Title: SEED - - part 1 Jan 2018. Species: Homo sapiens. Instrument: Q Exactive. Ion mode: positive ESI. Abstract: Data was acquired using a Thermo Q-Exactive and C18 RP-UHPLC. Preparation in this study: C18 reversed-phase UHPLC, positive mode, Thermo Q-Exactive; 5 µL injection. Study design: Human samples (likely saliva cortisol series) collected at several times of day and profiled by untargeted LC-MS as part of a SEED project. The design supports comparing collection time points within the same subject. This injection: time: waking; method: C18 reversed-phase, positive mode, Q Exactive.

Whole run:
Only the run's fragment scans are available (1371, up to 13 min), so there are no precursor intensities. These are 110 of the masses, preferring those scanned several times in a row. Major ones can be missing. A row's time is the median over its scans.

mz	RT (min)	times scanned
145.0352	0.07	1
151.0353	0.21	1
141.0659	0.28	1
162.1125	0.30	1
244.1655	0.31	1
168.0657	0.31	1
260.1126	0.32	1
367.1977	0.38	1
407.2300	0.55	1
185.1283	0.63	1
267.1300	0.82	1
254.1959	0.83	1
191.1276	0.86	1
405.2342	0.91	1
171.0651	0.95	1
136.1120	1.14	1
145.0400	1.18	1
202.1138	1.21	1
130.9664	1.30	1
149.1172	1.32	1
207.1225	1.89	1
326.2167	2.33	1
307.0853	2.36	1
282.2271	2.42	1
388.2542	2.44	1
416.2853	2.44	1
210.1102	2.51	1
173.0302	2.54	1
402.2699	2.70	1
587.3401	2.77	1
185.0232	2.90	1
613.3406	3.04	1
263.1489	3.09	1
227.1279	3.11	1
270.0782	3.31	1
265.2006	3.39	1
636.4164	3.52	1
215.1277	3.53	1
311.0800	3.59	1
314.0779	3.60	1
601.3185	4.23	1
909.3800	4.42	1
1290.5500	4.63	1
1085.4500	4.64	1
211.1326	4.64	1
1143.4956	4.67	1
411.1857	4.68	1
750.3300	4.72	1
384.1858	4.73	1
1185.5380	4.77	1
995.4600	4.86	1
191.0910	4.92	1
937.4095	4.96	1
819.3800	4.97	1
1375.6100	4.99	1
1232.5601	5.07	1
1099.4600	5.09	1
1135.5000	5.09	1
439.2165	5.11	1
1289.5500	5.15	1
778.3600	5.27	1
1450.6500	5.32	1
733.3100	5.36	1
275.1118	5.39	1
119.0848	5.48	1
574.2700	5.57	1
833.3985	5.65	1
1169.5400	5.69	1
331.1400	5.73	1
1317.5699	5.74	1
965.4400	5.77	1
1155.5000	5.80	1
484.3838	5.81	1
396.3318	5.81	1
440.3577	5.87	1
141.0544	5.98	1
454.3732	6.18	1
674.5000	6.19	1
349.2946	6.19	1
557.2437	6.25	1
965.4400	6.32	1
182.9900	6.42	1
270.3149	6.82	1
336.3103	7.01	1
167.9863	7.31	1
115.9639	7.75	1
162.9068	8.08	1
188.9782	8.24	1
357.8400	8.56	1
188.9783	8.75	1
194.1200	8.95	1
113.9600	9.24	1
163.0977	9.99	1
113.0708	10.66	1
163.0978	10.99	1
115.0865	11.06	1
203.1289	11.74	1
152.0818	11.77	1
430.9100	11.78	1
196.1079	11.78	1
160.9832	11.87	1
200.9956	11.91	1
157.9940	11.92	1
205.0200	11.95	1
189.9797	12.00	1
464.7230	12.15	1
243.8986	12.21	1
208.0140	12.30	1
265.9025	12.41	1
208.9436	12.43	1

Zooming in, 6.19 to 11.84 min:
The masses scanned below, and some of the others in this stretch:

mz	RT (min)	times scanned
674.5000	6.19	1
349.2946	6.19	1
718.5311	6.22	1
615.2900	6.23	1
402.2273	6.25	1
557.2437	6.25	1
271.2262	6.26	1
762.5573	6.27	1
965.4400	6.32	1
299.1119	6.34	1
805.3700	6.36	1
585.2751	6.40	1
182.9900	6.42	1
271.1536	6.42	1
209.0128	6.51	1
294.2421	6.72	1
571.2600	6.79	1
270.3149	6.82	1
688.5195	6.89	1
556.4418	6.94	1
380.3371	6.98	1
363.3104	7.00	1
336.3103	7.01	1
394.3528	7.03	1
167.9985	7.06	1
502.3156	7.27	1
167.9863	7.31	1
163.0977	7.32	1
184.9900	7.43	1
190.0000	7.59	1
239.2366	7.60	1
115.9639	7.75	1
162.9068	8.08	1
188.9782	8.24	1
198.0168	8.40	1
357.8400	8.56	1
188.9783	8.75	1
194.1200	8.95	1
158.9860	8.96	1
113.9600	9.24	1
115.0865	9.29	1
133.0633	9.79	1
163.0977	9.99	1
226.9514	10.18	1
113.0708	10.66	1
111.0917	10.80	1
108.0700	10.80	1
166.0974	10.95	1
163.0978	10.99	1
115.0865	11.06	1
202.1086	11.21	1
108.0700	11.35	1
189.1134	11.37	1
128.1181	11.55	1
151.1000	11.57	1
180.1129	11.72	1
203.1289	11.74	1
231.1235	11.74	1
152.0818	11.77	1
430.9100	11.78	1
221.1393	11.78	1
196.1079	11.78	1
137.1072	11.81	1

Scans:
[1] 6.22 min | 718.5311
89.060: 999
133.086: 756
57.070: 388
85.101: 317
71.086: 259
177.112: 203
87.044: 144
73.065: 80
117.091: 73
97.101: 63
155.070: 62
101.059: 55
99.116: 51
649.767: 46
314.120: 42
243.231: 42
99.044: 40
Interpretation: Likely formula C35H72O13 ([M+NH4]+, ion C35H76NO13+).
Fragment ions:
177.112 C8H17O4+
155.070 C8H11O3+
133.086 C6H13O3+
117.091 C6H13O2+
101.059 C5H9O2+
99.116 C7H15+
99.044 C5H7O2+
97.101 C7H13+
89.060 C4H9O2+
87.044 C4H7O2+
85.101 C6H13+
73.065 C4H9O+
71.086 C5H11+
57.070 C4H9+
Structure candidates for C35H72O13 [M+NH4]+, most likely first:
0.48 CCCCCCCCCCCOCCOCCOCCOCCOCCOCCOCCOCCOCCOCCOCCOCCO
0.52 none of these

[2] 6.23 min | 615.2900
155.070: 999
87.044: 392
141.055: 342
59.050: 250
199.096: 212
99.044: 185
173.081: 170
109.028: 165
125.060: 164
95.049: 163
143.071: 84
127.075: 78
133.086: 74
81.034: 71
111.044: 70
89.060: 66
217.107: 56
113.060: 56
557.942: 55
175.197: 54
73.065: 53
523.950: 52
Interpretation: Low-mass fragments fit 155.070 C8H11O3+, 143.071 C7H11O3+, 141.055 C7H9O3+, 133.086 C6H13O3+, 127.075 C7H11O2+, 125.060 C7H9O2+, 113.060 C6H9O2+, 111.044 C6H7O2+, 109.028 C6H5O2+, 99.044 C5H7O2+, 95.049 C6H7O+, 89.060 C4H9O2+, 87.044 C4H7O2+, 81.034 C5H5O+, 73.065 C4H9O+, 59.050 C3H7O+.

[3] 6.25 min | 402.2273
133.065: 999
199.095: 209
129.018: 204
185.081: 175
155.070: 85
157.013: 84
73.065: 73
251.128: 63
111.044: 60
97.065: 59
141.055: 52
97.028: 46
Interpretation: Best ion formula, uncertain: C23H32NO5+.
Fragment ions:
251.128 C14H19O4+
199.095 C10H15O4+
185.081 C9H13O4+
157.013 C6H5O5+
155.070 C8H11O3+
141.055 C7H9O3+
133.065 C9H9O+
129.018 C5H5O4+
111.044 C6H7O2+
97.065 C6H9O+
97.028 C5H5O2+
73.065 C4H9O+

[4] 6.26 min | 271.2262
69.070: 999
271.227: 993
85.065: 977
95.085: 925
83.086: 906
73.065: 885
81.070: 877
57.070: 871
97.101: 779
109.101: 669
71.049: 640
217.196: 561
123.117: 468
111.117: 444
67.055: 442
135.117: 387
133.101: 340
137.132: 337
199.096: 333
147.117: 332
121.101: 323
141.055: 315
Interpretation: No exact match. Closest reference: FA 18:2;O ([M+H]+ 297.2424), shifted by -26.0157 (-C2H2). So [M+H]+ of C16H30O3. The scaffold is a hypothesis.
Fragment ions:
271.227 C16H31O3+ precursor
217.196 C16H25+ (3 H2O lost)
147.117 C11H15+
137.132 C10H17+
135.117 C10H15+
133.101 C10H13+
123.117 C9H15+
121.101 C9H13+
111.117 C8H15+
109.101 C8H13+
97.101 C7H13+
95.085 C7H11+
85.065 C5H9O+
83.086 C6H11+
81.070 C6H9+
73.065 C4H9O+
71.049 C4H7O+
69.070 C5H9+
67.055 C5H7+
57.070 C4H9+

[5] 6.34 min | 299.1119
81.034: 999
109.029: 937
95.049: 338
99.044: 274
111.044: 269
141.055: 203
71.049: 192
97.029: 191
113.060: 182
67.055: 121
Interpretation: Best ion formula, uncertain: C14H19O7+.
Fragment ions:
141.055 C7H9O3+
113.060 C6H9O2+
111.044 C6H7O2+
109.029 C6H5O2+
99.044 C5H7O2+
97.029 C5H5O2+
95.049 C6H7O+
81.034 C5H5O+
71.049 C4H7O+
67.055 C5H7+

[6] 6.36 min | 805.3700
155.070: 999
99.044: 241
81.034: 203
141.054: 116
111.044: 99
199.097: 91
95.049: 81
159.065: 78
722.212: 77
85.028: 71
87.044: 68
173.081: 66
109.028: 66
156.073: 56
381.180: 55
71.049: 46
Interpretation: Low-mass fragments fit 159.065 C7H11O4+, 155.070 C8H11O3+, 141.054 C7H9O3+, 111.044 C6H7O2+, 109.028 C6H5O2+, 99.044 C5H7O2+, 95.049 C6H7O+, 87.044 C4H7O2+, 85.028 C4H5O2+, 81.034 C5H5O+.

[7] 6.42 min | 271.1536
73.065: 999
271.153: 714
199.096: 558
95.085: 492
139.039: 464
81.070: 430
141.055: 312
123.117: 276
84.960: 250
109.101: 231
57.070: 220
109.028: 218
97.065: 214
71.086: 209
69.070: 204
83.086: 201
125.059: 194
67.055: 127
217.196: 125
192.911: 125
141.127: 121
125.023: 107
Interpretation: Best ion formula, uncertain: C14H23O5+.
Fragment ions:
271.153 C14H23O5+ precursor
199.096 C10H15O4+ (C4H8O lost)
141.127 C9H17O+
141.055 C7H9O3+
139.039 C7H7O3+
125.059 C7H9O2+
125.023 C6H5O3+
123.117 C9H15+
109.101 C8H13+
109.028 C6H5O2+
97.065 C6H9O+
95.085 C7H11+
83.086 C6H11+
81.070 C6H9+
73.065 C4H9O+
71.086 C5H11+
69.070 C5H9+
67.055 C5H7+
57.070 C4H9+

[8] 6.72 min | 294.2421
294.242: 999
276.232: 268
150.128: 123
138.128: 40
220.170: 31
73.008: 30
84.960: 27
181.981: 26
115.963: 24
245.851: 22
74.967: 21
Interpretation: Best ion formula, uncertain: C18H32NO2+.
Fragment ions:
294.242 C18H32NO2+ precursor
276.232 C18H30NO+ (H2O lost)
220.170 C14H22NO+ (C4H10O lost)
150.128 C10H16N+
138.128 C9H16N+
Structure candidates for C18H31NO2 [M+H]+, most likely first:
0.21 CC(=CCC(C)C=C1CN2CCCC2C(C)(O)C1)C(C)O
0.03 17-cyanoheptadec-9-enoic acid, N#CCCCCCCCC=CCCCCCCCC(=O)O
0.76 none of these

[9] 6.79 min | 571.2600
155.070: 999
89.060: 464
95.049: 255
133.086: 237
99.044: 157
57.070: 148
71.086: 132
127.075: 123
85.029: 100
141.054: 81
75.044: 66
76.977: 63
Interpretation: Formula candidates: C24H43O15+, score 0.83. The first would be C24H42O15 as [M+H]+. Assuming C24H43O15+: fragment formulas: 155.070 C8H11O3+, 141.054 C7H9O3+, 133.086 C6H13O3+, 127.075 C7H11O2+, 99.044 C5H7O2+, 95.049 C6H7O+, 89.060 C4H9O2+, 85.029 C4H5O2+, 75.044 C3H7O2+, 71.086 C5H11+, 57.070 C4H9+.

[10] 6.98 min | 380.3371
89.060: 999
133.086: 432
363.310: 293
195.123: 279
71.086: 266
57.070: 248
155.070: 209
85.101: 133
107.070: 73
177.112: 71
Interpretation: Likely 3,6,9,12-Tetraoxatetracosan-1-ol, CCCCCCCCCCCCOCCOCCOCCOCCO or a close isomer (C20H42O5, [M+NH4]+). Likely class: Organooxygen compounds.
Fragment ions:
363.310 C20H43O5+ (NH3 lost)
195.123 C8H19O5+
107.070 C4H11O3+
85.101 C6H13+
71.086 C5H11+
57.070 C4H9+

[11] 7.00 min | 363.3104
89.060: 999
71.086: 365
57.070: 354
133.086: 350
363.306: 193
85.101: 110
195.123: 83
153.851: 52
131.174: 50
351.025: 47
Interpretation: Comes out with scan 10, and the two masses fit one molecule, C20H42O5, as [M+NH4]+ there and [M+H]+ here. Formula C20H42O5, ion [M+H]+. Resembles 3,6,9,12-Tetraoxatetracosan-1-ol (CCCCCCCCCCCCOCCOCCOCCOCCO) but not peak for peak; possibly an isomer. The spectrum does not place double bonds or branches.
Fragment ions:
195.123 C8H19O5+
85.101 C6H13+
71.086 C5H11+
57.070 C4H9+

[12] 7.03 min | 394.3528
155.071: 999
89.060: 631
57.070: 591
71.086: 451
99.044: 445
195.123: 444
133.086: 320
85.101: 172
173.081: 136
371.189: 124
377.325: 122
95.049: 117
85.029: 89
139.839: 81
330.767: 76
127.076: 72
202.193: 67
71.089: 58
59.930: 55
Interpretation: Likely formula C21H44O5 ([M+NH4]+, ion C21H48NO5+).
Fragment ions:
377.325 C21H45O5+ (NH3 lost)
195.123 C8H19O5+
127.076 C7H11O2+
99.044 C5H7O2+
95.049 C6H7O+
85.101 C6H13+
85.029 C4H5O2+
71.086 C5H11+
57.070 C4H9+
Structure candidates for C21H44O5 [M+NH4]+, most likely first:
0.44 2-[2-[2-(2-tridecoxyethoxy)ethoxy]ethoxy]ethanol, CCCCCCCCCCCCCOCCOCCOCCOCCO
0.05 2-[2-[2-[2-(11-methyldodecoxy)ethoxy]ethoxy]ethoxy]ethanol, CC(C)CCCCCCCCCCOCCOCCOCCOCCO
0.51 none of these

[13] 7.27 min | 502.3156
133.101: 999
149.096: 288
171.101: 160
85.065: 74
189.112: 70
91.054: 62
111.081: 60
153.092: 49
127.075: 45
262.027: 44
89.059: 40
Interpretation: [M+NH4]+ of C29H40O6; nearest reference CCCc1ccc(C2OC(C(O)CO)C3OC(c4ccc(CCC)cc4)OC(CCC)C3O2)cc1, or a close isomer.
Fragment ions:
189.112 C9H17O4+
171.101 C9H15O3+
153.092 C9H13O2+
149.096 C10H13O+
133.101 C10H13+
91.054 C7H7+
85.065 C5H9O+

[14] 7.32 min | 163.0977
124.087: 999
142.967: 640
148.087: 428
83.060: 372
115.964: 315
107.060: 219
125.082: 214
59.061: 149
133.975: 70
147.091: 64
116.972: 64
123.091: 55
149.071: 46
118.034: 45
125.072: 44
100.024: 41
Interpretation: Best ion formula, uncertain: C8H11N4+. This scan alone may not settle the call.
Fragment ions:
125.082 C5H9N4+ (C3H2 lost)
124.087 C6H10N3+ (C2HN lost)
123.091 C7H11N2+ (CN2 lost)
107.060 C6H7N2+ (C2H4N2 lost)
83.060 C4H7N2+ (C4H4N2 lost)
59.061 C2H7N2+

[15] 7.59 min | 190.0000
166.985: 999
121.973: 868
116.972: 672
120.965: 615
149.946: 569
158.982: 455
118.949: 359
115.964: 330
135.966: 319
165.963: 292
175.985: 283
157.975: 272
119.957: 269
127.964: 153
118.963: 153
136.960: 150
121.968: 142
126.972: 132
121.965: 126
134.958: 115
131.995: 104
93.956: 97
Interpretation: Reads as inorganic or metal-containing ion.

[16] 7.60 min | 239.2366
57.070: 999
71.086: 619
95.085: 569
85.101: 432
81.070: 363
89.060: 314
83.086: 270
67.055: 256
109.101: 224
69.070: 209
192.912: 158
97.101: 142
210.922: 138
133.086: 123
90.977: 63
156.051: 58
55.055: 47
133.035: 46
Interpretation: Ion formula C16H31O+; adduct and structure open.
Fragment ions:
109.101 C8H13+
97.101 C7H13+
95.085 C7H11+
85.101 C6H13+
83.086 C6H11+
81.070 C6H9+
71.086 C5H11+
69.070 C5H9+
67.055 C5H7+
57.070 C4H9+
55.055 C4H7+

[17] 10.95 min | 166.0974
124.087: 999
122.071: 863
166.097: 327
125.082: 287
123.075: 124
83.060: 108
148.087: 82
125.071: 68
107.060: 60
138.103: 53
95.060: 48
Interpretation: Likely formula C8H11N3O ([M+H]+, ion C8H12N3O+).
Fragment ions:
166.097 C8H12N3O+ precursor
148.087 C8H10N3+ (H2O lost)
138.103 C7H12N3+ (CO lost)
125.071 C6H9N2O+ (C2H3N lost)
124.087 C6H10N3+ (C2H2O lost)
122.071 C6H8N3+ (C2H4O lost)
107.060 C6H7N2+ (C2H5NO lost)
95.060 C5H7N2+ (C3H5NO lost)
83.060 C4H7N2+ (C4H5NO lost)
Structure candidates for C8H11N3O [M+H]+, most likely first:
0.05 N-[(2-methylpyrimidin-4-yl)methyl]acetamide, CC(=O)NCc1ccnc(C)n1
0.05 CC(=O)Cc1cnc(C)nc1N (in silico)
0.03 Cc1ncc(CCC=O)c(N)n1 (in silico)
0.87 none of these

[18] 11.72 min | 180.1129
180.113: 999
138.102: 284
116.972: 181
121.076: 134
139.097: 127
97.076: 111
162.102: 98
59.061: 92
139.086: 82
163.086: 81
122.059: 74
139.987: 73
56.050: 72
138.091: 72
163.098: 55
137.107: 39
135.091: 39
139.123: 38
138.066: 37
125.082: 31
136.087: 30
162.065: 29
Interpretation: Ion formula C9H14N3O+; adduct and structure open.
Fragment ions:
180.113 C9H14N3O+ precursor
163.086 C9H11N2O+ (NH3 lost)
162.102 C9H12N3+ (H2O lost)
139.086 C7H11N2O+ (C2H3N lost)
138.102 C7H12N3+ (C2H2O lost)
138.091 C8H12NO+ (CH2N2 lost)
138.066 C6H8N3O+ (C3H6 lost)
137.107 C8H13N2+ (HNCO lost)
136.087 C7H10N3+ (C2H4O lost)
135.091 C8H11N2+ (CH3NO lost)
122.059 C7H8NO+ (C2H6N2 lost)
121.076 C7H9N2+ (C2H5NO lost)
97.076 C5H9N2+ (C4H5NO lost)
59.061 C2H7N2+
56.050 C3H6N+

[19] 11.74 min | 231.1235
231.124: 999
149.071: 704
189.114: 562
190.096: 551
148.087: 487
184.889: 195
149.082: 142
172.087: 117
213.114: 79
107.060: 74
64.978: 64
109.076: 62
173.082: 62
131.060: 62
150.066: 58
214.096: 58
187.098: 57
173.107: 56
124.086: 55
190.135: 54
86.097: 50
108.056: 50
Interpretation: Ion formula C12H15N4O+; adduct and structure open.
Fragment ions:
231.124 C12H15N4O+ precursor
189.114 C10H13N4+ (C2H2O lost)
187.098 C10H11N4+ (C2H4O lost)
173.107 C11H13N2+ (CH2N2O lost)
173.082 C9H9N4+ (C3H6O lost)
172.087 C10H10N3+ (C2H5NO lost)
150.066 C7H8N3O+ (C5H7N lost)
149.082 C7H9N4+ (C5H6O lost)
149.071 C8H9N2O+ (C4H6N2 lost)
148.087 C8H10N3+ (C4H5NO lost)
131.060 C8H7N2+
124.086 C6H10N3+
109.076 C6H9N2+
108.056 C5H6N3+
107.060 C6H7N2+

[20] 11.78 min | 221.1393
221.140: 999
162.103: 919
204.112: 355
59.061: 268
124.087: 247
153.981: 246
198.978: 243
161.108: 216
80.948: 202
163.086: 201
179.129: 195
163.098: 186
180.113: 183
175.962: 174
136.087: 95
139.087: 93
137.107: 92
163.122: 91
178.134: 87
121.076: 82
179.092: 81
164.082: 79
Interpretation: Ion formula C11H17N4O+; adduct and structure open. Another ion of the same compound would help confirm this.
Fragment ions:
221.140 C11H17N4O+ precursor
180.113 C9H14N3O+ (C2H3N lost)
179.129 C9H15N4+ (C2H2O lost)
179.092 C8H11N4O+ (C3H6 lost)
178.134 C10H16N3+ (HNCO lost)
164.082 C8H10N3O+ (C3H7N lost)
163.122 C10H15N2+ (CH2N2O lost)
163.098 C8H11N4+ (C3H6O lost)
163.086 C9H11N2O+ (C2H6N2 lost)
162.103 C9H12N3+ (C2H5NO lost)
161.108 C10H13N2+ (CH4N2O lost)
139.087 C7H11N2O+ (C4H6N2 lost)
137.107 C8H13N2+ (C3H4N2O lost)
136.087 C7H10N3+ (C4H7NO lost)
124.087 C6H10N3+ (C5H7NO lost)
121.076 C7H9N2+
59.061 C2H7N2+

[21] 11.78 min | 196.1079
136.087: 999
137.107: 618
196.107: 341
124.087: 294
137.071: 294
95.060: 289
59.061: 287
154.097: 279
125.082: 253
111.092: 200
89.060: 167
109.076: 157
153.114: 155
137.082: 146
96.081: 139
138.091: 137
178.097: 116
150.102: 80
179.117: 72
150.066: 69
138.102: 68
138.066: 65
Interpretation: Likely formula C9H13N3O2 ([M+H]+, ion C9H14N3O2+).
Fragment ions:
196.107 C9H14N3O2+ precursor
178.097 C9H12N3O+ (H2O lost)
154.097 C7H12N3O+ (C2H2O lost)
150.102 C8H12N3+ (CH2O2 lost)
150.066 C7H8N3O+ (C2H6O lost)
138.102 C7H12N3+ (C2H2O2 lost)
138.091 C8H12NO+ (CH2N2O lost)
138.066 C6H8N3O+ (C3H6O lost)
137.107 C8H13N2+ (CHNO2 lost)
137.071 C7H9N2O+ (C2H5NO lost)
136.087 C7H10N3+ (C2H4O2 lost)
124.087 C6H10N3+ (C3H4O2 lost)
111.092 C6H11N2+ (C3H3NO2 lost)
109.076 C6H9N2+ (C3H5NO2 lost)
96.081 C6H10N+
95.060 C5H7N2+
59.061 C2H7N2+

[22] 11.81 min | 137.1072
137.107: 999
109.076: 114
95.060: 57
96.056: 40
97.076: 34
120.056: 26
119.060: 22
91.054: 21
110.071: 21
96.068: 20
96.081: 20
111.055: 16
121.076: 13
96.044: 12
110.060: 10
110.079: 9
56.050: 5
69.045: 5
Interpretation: Ion formula C8H13N2+; adduct and structure open. May be an in-source fragment.
Fragment ions:
137.107 C8H13N2+ precursor
121.076 C7H9N2+ (CH4 lost)
109.076 C6H9N2+ (C2H4 lost)
97.076 C5H9N2+ (C3H4 lost)
96.081 C6H10N+ (C2H3N lost)
95.060 C5H7N2+ (C3H6 lost)
91.054 C7H7+ (CH6N2 lost)
69.045 C3H5N2+ (C5H8 lost)
56.050 C3H6N+ (C5H7N lost)

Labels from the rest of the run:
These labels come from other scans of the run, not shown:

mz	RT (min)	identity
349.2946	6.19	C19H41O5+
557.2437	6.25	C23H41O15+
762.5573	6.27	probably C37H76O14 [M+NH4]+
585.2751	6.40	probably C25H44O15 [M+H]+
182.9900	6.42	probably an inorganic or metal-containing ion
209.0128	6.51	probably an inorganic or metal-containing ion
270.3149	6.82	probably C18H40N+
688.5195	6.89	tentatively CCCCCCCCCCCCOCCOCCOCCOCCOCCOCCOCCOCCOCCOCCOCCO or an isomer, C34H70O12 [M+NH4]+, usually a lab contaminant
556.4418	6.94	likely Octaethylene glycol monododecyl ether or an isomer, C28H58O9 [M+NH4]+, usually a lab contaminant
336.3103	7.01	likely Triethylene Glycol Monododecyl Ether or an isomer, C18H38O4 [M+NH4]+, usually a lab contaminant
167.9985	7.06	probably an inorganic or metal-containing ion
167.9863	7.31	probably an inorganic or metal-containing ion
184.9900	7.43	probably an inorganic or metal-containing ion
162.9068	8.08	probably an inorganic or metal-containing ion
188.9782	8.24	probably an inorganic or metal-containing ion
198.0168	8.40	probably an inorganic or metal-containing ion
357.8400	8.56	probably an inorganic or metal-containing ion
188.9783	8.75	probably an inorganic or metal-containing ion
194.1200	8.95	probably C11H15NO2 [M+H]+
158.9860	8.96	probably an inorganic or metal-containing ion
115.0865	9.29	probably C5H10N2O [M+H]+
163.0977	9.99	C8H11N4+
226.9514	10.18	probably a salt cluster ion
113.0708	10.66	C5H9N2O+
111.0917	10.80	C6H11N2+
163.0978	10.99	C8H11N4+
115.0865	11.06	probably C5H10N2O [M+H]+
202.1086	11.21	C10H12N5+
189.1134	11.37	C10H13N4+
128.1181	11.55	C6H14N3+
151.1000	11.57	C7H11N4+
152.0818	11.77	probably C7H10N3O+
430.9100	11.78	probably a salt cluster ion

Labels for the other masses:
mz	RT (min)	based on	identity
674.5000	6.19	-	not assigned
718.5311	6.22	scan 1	probably C35H72O13 [M+NH4]+
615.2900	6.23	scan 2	not assigned
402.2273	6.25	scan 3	tentatively C23H32NO5+
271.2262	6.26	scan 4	probably C16H30O3 [M+H]+
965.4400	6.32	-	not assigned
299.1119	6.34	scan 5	tentatively C14H19O7+
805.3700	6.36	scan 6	not assigned
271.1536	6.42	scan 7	tentatively C14H23O5+
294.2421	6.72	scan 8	tentatively C18H32NO2+
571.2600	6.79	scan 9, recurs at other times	not assigned (perhaps background, or a peak's tail)
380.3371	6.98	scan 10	likely 3,6,9,12-Tetraoxatetracosan-1-ol or an isomer, C20H42O5 [M+NH4]+, usually a lab contaminant
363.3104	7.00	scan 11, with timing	probably [M+H]+ of the molecule that gives 380.3371 (likely 3,6,9,12-Tetraoxatetracosan-1-ol or an isomer), usually a lab contaminant
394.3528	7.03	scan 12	probably C21H44O5 [M+NH4]+
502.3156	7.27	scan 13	tentatively CCCc1ccc(C2OC(C(O)CO)C3OC(c4ccc(CCC)cc4)OC(CCC)C3O2)cc1 or an isomer, C29H40O6 [M+NH4]+
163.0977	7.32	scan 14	tentatively C8H11N4+
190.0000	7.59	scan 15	probably an inorganic or metal-containing ion
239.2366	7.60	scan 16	C16H31O+
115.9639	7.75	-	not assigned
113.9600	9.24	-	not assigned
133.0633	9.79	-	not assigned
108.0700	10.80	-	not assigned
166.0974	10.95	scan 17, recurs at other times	probably C8H11N3O [M+H]+ (perhaps background, or a peak's tail)
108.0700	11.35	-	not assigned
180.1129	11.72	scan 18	C9H14N3O+
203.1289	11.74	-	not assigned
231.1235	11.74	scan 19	C12H15N4O+
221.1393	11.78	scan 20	probably C11H17N4O+
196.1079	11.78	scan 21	probably C9H13N3O2 [M+H]+
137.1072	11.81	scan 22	C8H13N2+

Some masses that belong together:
- At 6.98 min, 2 masses probably come from one molecule, likely 3,6,9,12-Tetraoxatetracosan-1-ol or an isomer (C20H42O5), usually a lab contaminant: 380.3371 [M+NH4]+ and 363.3104 [M+H]+.